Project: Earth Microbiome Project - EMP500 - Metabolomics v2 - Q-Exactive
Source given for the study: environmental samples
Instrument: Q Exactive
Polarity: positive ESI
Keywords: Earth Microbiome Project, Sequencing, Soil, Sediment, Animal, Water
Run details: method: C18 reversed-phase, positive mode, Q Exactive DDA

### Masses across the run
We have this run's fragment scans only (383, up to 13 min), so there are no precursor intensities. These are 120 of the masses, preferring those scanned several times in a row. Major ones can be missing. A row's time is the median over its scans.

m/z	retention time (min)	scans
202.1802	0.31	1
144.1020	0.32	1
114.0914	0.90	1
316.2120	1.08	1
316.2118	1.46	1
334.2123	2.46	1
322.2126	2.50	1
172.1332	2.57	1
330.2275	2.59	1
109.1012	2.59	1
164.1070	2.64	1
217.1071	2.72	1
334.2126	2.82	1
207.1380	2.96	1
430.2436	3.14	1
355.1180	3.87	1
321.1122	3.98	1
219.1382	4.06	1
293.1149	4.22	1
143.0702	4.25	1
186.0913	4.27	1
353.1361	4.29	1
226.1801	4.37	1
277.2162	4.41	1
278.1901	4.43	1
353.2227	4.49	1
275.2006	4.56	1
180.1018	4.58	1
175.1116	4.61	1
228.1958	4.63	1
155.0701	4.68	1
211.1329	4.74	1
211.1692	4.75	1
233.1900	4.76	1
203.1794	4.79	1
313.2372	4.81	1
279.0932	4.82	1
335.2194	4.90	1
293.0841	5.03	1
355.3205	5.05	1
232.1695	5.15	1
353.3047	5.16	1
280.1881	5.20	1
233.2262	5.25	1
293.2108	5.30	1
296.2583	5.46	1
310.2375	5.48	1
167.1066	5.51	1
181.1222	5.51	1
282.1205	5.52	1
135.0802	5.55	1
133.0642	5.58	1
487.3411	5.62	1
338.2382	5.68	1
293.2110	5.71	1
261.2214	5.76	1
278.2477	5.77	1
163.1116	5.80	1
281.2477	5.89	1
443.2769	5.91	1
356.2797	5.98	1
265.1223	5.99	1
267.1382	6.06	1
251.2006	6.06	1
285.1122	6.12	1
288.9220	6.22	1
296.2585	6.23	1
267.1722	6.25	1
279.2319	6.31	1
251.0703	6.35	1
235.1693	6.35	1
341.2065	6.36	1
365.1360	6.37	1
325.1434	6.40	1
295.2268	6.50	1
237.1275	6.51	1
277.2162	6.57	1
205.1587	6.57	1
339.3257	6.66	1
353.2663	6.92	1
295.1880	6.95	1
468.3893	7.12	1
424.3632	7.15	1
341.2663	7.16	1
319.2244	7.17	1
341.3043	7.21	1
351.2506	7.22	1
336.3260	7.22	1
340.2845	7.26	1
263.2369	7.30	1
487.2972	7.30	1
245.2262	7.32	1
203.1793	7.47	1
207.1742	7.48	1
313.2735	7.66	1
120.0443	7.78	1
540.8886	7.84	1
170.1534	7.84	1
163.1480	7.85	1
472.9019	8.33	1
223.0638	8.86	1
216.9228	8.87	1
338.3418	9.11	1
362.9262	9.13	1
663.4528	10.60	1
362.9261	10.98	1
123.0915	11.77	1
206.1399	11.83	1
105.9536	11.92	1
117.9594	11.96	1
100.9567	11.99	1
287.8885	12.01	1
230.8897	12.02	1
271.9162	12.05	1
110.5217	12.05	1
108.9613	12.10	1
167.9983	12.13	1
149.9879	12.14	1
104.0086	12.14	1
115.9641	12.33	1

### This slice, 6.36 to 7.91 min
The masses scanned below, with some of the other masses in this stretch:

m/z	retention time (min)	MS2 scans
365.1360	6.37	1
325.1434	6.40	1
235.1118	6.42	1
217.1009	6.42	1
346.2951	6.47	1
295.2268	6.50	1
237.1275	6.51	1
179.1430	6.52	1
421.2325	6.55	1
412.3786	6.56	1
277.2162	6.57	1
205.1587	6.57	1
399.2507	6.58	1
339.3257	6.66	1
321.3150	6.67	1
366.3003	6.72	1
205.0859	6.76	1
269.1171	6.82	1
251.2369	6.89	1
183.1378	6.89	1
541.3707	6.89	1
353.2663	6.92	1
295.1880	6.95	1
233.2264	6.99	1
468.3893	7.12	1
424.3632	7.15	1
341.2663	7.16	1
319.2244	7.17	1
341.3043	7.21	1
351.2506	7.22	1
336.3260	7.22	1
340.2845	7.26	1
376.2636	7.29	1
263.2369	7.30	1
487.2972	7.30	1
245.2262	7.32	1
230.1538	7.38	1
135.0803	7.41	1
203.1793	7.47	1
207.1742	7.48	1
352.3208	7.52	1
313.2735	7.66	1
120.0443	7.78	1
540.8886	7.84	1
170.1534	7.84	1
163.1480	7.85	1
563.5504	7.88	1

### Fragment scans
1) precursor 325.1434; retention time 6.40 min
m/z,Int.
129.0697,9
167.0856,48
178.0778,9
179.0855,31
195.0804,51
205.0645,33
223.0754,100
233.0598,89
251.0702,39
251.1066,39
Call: C20H21O4+; most likely C20H20O4 as [M+H]+. No structure assigned. Estimated probability 0.97.
Peak assignments: 129.0697 C10H9+ | 167.0856 C13H11+ | 179.0855 C14H11+ | 195.0804 C14H11O+ | 205.0645 C15H9O+ | 223.0754 C15H11O2+ | 251.0702 C16H11O3+ | 251.1066 C17H15O2+
Chance of each structure for C20H20O4 [M+H]+: 0.34 diethyl (E)-2,3-diphenylbut-2-enedioate, CCOC(=O)C(=C(C(=O)OCC)c1ccccc1)c1ccccc1 | 0.66 not listed

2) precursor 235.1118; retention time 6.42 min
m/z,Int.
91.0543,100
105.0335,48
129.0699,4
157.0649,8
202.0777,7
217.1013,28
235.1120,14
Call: C17H15O+; most likely C17H14O as [M+H]+. No structure assigned. Estimated probability 0.80.
Peak assignments: 91.0543 C7H7+ | 105.0335 C7H5O+ | 129.0699 C10H9+ | 157.0649 C11H9O+ | 217.1013 C17H13+ | 235.1120 C17H15O+ precursor
Chance of each structure for C17H14O [M+H]+: 0.15 1,5-diphenylpent-2-en-4-yn-1-ol, OC(C=CC#Cc1ccccc1)c1ccccc1 | 0.07 OC1(c2ccccc2)C=Cc2ccccc2C=C1 (in silico) | 0.05 naphthalen-2-yl(phenyl)methanol, OC(c1ccccc1)c1ccc2ccccc2c1 | 0.05 naphthalen-1-yl(phenyl)methanol, OC(c1ccccc1)c1cccc2ccccc12 | 0.68 not listed

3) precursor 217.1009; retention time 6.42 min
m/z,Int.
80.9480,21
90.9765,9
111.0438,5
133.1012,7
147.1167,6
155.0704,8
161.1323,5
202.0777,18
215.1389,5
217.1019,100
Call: Best ion formula, uncertain: C17H13+.

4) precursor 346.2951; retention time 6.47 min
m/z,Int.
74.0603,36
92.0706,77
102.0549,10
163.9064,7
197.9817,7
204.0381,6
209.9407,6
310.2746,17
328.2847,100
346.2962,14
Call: C19H40NO4+; most likely C19H39NO4 as [M+H]+. No structure assigned. Estimated probability 0.97.
Peak assignments: 74.0603 C3H8NO+ | 92.0706 C3H10NO2+ | 102.0549 C4H8NO2+ | 310.2746 C19H36NO2+ | 328.2847 C19H38NO3+ | 346.2962 C19H40NO4+ precursor
Chance of each structure for C19H39NO4 [M+H]+: 0.14 CCCCCCCCCCCCCCC(O)C(=O)NC(CO)CO (in silico) | 0.86 not listed

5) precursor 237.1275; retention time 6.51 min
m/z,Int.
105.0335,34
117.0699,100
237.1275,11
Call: Ion formula C17H17O+; adduct and structure open. Estimated probability 1.00.
Peak assignments: 105.0335 C7H5O+ | 117.0699 C9H9+ | 237.1275 C17H17O+ precursor

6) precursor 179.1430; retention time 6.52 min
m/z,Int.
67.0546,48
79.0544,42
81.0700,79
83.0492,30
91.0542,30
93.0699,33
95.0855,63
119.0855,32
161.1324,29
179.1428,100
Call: Ion formula C12H19O+; adduct and structure open. Estimated probability 1.00.
Peak assignments: 67.0546 C5H7+ | 79.0544 C6H7+ | 81.0700 C6H9+ | 83.0492 C5H7O+ | 91.0542 C7H7+ | 93.0699 C7H9+ | 95.0855 C7H11+ | 119.0855 C9H11+ | 161.1324 C12H17+ | 179.1428 C12H19O+ precursor

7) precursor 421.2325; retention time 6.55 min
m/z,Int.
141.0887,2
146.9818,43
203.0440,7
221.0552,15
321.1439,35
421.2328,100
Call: C18H39NaO7P+; most likely C18H39O7P as [M+Na]+. No structure assigned. Estimated probability 1.00. Likely class: Organic phosphoric acids and derivatives.
Peak assignments: 141.0887 C6H14NaO2+ | 146.9818 C2H5NaO4P+ | 203.0440 C6H13NaO4P+ | 221.0552 C6H15NaO5P+ | 321.1439 C12H27NaO6P+ | 421.2328 C18H39NaO7P+ precursor
Chance of each structure for C18H39O7P [M+Na]+: 0.17 Tri(butoxyethyl)phosphate, CCCCOCCOP(=O)(OCCOCCCC)OCCOCCCC | 0.83 not listed

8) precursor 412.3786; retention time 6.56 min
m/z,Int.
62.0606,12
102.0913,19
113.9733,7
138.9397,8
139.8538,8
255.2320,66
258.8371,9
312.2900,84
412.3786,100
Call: C25H50NO3+; most likely C25H49NO3 as [M+H]+. No structure assigned. Estimated probability 0.86. Likely class: Fatty Acyls.
Peak assignments: 62.0606 C2H8NO+ | 102.0913 C5H12NO+ | 255.2320 C16H31O2+ | 312.2900 C19H38NO2+ | 412.3786 C25H50NO3+ precursor
Chance of each structure for C25H49NO3 [M+H]+: 0.18 CCCCCCCCCCCCCC(=O)OCCN1C(C)(C)CC(O)CC1(C)C (in silico) | 0.82 not listed

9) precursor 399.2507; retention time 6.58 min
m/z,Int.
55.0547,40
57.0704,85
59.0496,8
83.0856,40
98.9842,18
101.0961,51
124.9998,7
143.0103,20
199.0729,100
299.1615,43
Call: Comes out with scan 7, and together they fit one molecule, C18H39O7P, as [M+Na]+ there and [M+H]+ here. Best structure, with high confidence: Tri(butoxyethyl)phosphate, CCCCOCCOP(=O)(OCCOCCCC)OCCOCCCC (C18H39O7P, [M+H]+). Estimated probability 0.97. Likely class: Organic phosphoric acids and derivatives.
Peak assignments: 55.0547 C4H7+ | 57.0704 C4H9+ (*CCCC) | 59.0496 C3H7O+ | 83.0856 C6H11+ | 98.9842 H4O4P+ | 101.0961 C6H13O+ (*CCOCCCC) | 124.9998 C2H6O4P+ | 143.0103 C2H8O5P+ | 199.0729 C6H16O5P+ | 299.1615 C12H28O6P+ (*OP(=O)(OCCOCCCC)OCCOCCCC)
Chance of each structure for C18H39O7P [M+H]+: 0.97 Tri(butoxyethyl)phosphate, CCCCOCCOP(=O)(OCCOCCCC)OCCOCCCC | 0.03 not listed

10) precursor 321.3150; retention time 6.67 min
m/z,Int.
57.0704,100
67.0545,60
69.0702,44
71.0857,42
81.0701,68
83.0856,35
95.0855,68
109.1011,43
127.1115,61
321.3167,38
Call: Best ion formula, uncertain: C22H41O+. Estimated probability 0.78.
Peak assignments: 57.0704 C4H9+ | 67.0545 C5H7+ | 69.0702 C5H9+ | 71.0857 C5H11+ | 81.0701 C6H9+ | 83.0856 C6H11+ | 95.0855 C7H11+ | 109.1011 C8H13+ | 127.1115 C8H15O+ | 321.3167 C22H41O+ precursor

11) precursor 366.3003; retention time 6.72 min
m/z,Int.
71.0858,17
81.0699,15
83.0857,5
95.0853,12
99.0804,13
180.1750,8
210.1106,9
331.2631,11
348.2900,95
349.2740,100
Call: Ion formula C22H40NO3+; adduct and structure open. Estimated probability 1.00.
Peak assignments: 71.0858 C5H11+ | 81.0699 C6H9+ | 83.0857 C6H11+ | 95.0853 C7H11+ | 99.0804 C6H11O+ | 180.1750 C12H22N+ | 331.2631 C22H35O2+ | 348.2900 C22H38NO2+ | 349.2740 C22H37O3+

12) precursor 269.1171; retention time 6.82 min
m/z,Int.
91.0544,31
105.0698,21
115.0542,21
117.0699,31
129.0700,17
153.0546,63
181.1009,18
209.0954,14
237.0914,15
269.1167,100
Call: Ion formula C17H17O3+; adduct and structure open. Estimated probability 1.00.
Peak assignments: 91.0544 C7H7+ | 105.0698 C8H9+ | 115.0542 C9H7+ | 117.0699 C9H9+ | 129.0700 C10H9+ | 153.0546 C8H9O3+ | 181.1009 C14H13+ | 209.0954 C15H13O+ | 237.0914 C16H13O2+ | 269.1167 C17H17O3+ precursor

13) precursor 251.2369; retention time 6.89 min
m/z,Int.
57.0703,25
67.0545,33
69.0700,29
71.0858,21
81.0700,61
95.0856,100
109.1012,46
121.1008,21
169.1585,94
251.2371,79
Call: Ion formula C17H31O+; adduct and structure open. Estimated probability 1.00. Likely class: Organooxygen compounds.
Peak assignments: 57.0703 C4H9+ | 67.0545 C5H7+ | 69.0700 C5H9+ | 71.0858 C5H11+ | 81.0700 C6H9+ | 95.0856 C7H11+ | 109.1012 C8H13+ | 121.1008 C9H13+ | 169.1585 C11H21O+ | 251.2371 C17H31O+ precursor

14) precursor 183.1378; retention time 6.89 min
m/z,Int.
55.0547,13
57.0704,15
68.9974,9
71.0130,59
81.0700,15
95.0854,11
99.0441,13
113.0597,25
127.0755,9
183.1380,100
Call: C11H19O2+; most likely C11H18O2 as [M+H]+. No structure assigned. Estimated probability 0.95.
Peak assignments: 55.0547 C4H7+ | 57.0704 C4H9+ | 68.9974 C3HO2+ | 71.0130 C3H3O2+ | 81.0700 C6H9+ | 95.0854 C7H11+ | 99.0441 C5H7O2+ | 113.0597 C6H9O2+ | 127.0755 C7H11O2+ | 183.1380 C11H19O2+ precursor
Chance of each structure for C11H18O2 [M+H]+: 0.18 2-hexyl-2,3-dihydropyran-4-one, CCCCCCC1CC(=O)C=CO1 | 0.04 4-hexyl-3-hydroxycyclopent-2-en-1-one, CCCCCCC1CC(=O)C=C1O | 0.04 3-methyl-2-pentyl-2,3-dihydropyran-4-one, CCCCCC1OC=CC(=O)C1C | 0.04 2-methyl-2-pentyl-3H-pyran-4-one, CCCCCC1(C)CC(=O)C=CO1 | 0.70 not listed

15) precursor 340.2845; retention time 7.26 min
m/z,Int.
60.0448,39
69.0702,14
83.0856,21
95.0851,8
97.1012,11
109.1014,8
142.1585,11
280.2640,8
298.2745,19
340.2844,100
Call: C20H38NO3+; most likely C20H37NO3 as [M+H]+. No structure assigned. Estimated probability 0.74. Likely class: Fatty Acyls.
Peak assignments: 60.0448 C2H6NO+ | 69.0702 C5H9+ | 83.0856 C6H11+ | 95.0851 C7H11+ | 97.1012 C7H13+ | 109.1014 C8H13+ | 142.1585 C9H20N+ | 280.2640 C18H34NO+ | 298.2745 C18H36NO2+ | 340.2844 C20H38NO3+ precursor

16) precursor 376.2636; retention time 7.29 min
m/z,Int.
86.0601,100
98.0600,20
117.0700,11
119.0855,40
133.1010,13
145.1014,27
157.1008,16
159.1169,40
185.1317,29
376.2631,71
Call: Best ion formula, uncertain: C26H34NO+. Estimated probability 0.58.
Peak assignments: 86.0601 C4H8NO+ | 98.0600 C5H8NO+ | 117.0700 C9H9+ | 119.0855 C9H11+ | 133.1010 C10H13+ | 145.1014 C11H13+ | 157.1008 C12H13+ | 159.1169 C12H15+ | 185.1317 C14H17+ | 376.2631 C26H34NO+ precursor

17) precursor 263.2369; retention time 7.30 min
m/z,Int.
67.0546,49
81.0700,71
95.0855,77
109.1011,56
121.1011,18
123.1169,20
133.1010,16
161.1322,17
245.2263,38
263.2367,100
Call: Ion formula C18H31O+; adduct and structure open. Estimated probability 1.00. Likely class: Fatty Acyls.
Peak assignments: 67.0546 C5H7+ | 81.0700 C6H9+ | 95.0855 C7H11+ | 109.1011 C8H13+ | 121.1011 C9H13+ | 123.1169 C9H15+ | 133.1010 C10H13+ | 161.1322 C12H17+ | 245.2263 C18H29+ | 263.2367 C18H31O+ precursor

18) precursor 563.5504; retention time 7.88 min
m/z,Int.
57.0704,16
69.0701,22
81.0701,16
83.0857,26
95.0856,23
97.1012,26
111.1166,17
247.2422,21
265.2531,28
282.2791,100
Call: Ion formula C36H71N2O2+; adduct and structure open. Estimated probability 1.00. Likely class: Fatty Acyls.
Peak assignments: 57.0704 C4H9+ | 69.0701 C5H9+ | 81.0701 C6H9+ | 83.0857 C6H11+ | 95.0856 C7H11+ | 97.1012 C7H13+ | 111.1166 C8H15+ | 247.2422 C18H31+ | 265.2531 C18H33O+ | 282.2791 C18H36NO+

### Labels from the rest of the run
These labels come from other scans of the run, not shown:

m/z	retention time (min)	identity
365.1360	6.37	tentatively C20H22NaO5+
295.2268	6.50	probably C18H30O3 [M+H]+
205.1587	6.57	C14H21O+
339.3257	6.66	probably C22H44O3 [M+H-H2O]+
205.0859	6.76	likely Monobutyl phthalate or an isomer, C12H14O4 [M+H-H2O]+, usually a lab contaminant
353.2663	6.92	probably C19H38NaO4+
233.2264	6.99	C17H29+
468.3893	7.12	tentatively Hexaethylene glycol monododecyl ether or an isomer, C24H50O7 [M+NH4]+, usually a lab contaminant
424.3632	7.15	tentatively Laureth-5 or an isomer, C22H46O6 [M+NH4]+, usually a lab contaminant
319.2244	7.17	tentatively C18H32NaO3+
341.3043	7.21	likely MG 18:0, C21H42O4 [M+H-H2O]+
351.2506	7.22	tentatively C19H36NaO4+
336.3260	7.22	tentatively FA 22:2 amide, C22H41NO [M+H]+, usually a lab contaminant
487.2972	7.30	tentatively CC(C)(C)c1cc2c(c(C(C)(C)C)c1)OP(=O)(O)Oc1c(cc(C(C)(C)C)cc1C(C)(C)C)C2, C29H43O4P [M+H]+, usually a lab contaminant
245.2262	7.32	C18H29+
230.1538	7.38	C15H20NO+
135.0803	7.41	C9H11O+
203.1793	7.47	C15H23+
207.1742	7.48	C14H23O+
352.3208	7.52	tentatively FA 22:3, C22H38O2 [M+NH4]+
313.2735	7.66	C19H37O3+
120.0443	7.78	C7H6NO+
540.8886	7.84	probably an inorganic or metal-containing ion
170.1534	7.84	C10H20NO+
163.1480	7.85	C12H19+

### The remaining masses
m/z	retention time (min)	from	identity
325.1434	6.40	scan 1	probably C20H20O4 [M+H]+
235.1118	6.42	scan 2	probably C17H14O [M+H]+
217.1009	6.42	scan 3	tentatively C17H13+
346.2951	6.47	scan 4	probably C19H39NO4 [M+H]+
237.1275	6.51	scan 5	C17H17O+
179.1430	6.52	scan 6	C12H19O+
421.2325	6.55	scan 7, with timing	probably [M+Na]+ of the molecule that gives 399.2507 (Tri(butoxyethyl)phosphate), usually a lab contaminant
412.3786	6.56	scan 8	probably C25H49NO3 [M+H]+
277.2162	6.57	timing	probably [M+H-H2O]+ of the molecule that gives 295.2268 (C18H30O3)
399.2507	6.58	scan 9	Tri(butoxyethyl)phosphate, C18H39O7P [M+H]+, usually a lab contaminant
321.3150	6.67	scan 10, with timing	probably [M+H-2H2O]+ of the molecule that gives 339.3257 (C22H44O3)
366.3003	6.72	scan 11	C22H40NO3+
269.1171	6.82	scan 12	C17H17O3+
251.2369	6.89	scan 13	C17H31O+
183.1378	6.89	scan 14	probably C11H18O2 [M+H]+
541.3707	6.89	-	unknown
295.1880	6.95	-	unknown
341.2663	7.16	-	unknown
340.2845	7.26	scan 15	probably C20H37NO3 [M+H]+
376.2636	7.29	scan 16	tentatively C26H34NO+
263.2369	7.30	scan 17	C18H31O+
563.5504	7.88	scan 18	C36H71N2O2+

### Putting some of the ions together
- At 6.50 min, 2 masses probably come from one molecule, C18H30O3: 295.2268 [M+H]+ and 277.2162 [M+H-H2O]+.
- At 6.58 min, 2 masses probably come from one molecule, Tri(butoxyethyl)phosphate (C18H39O7P), usually a lab contaminant: 399.2507 [M+H]+ and 421.2325 [M+Na]+.
- At 6.66 min, 2 masses probably come from one molecule, C22H44O3: 339.3257 [M+H-H2O]+ and 321.3150 [M+H-2H2O]+.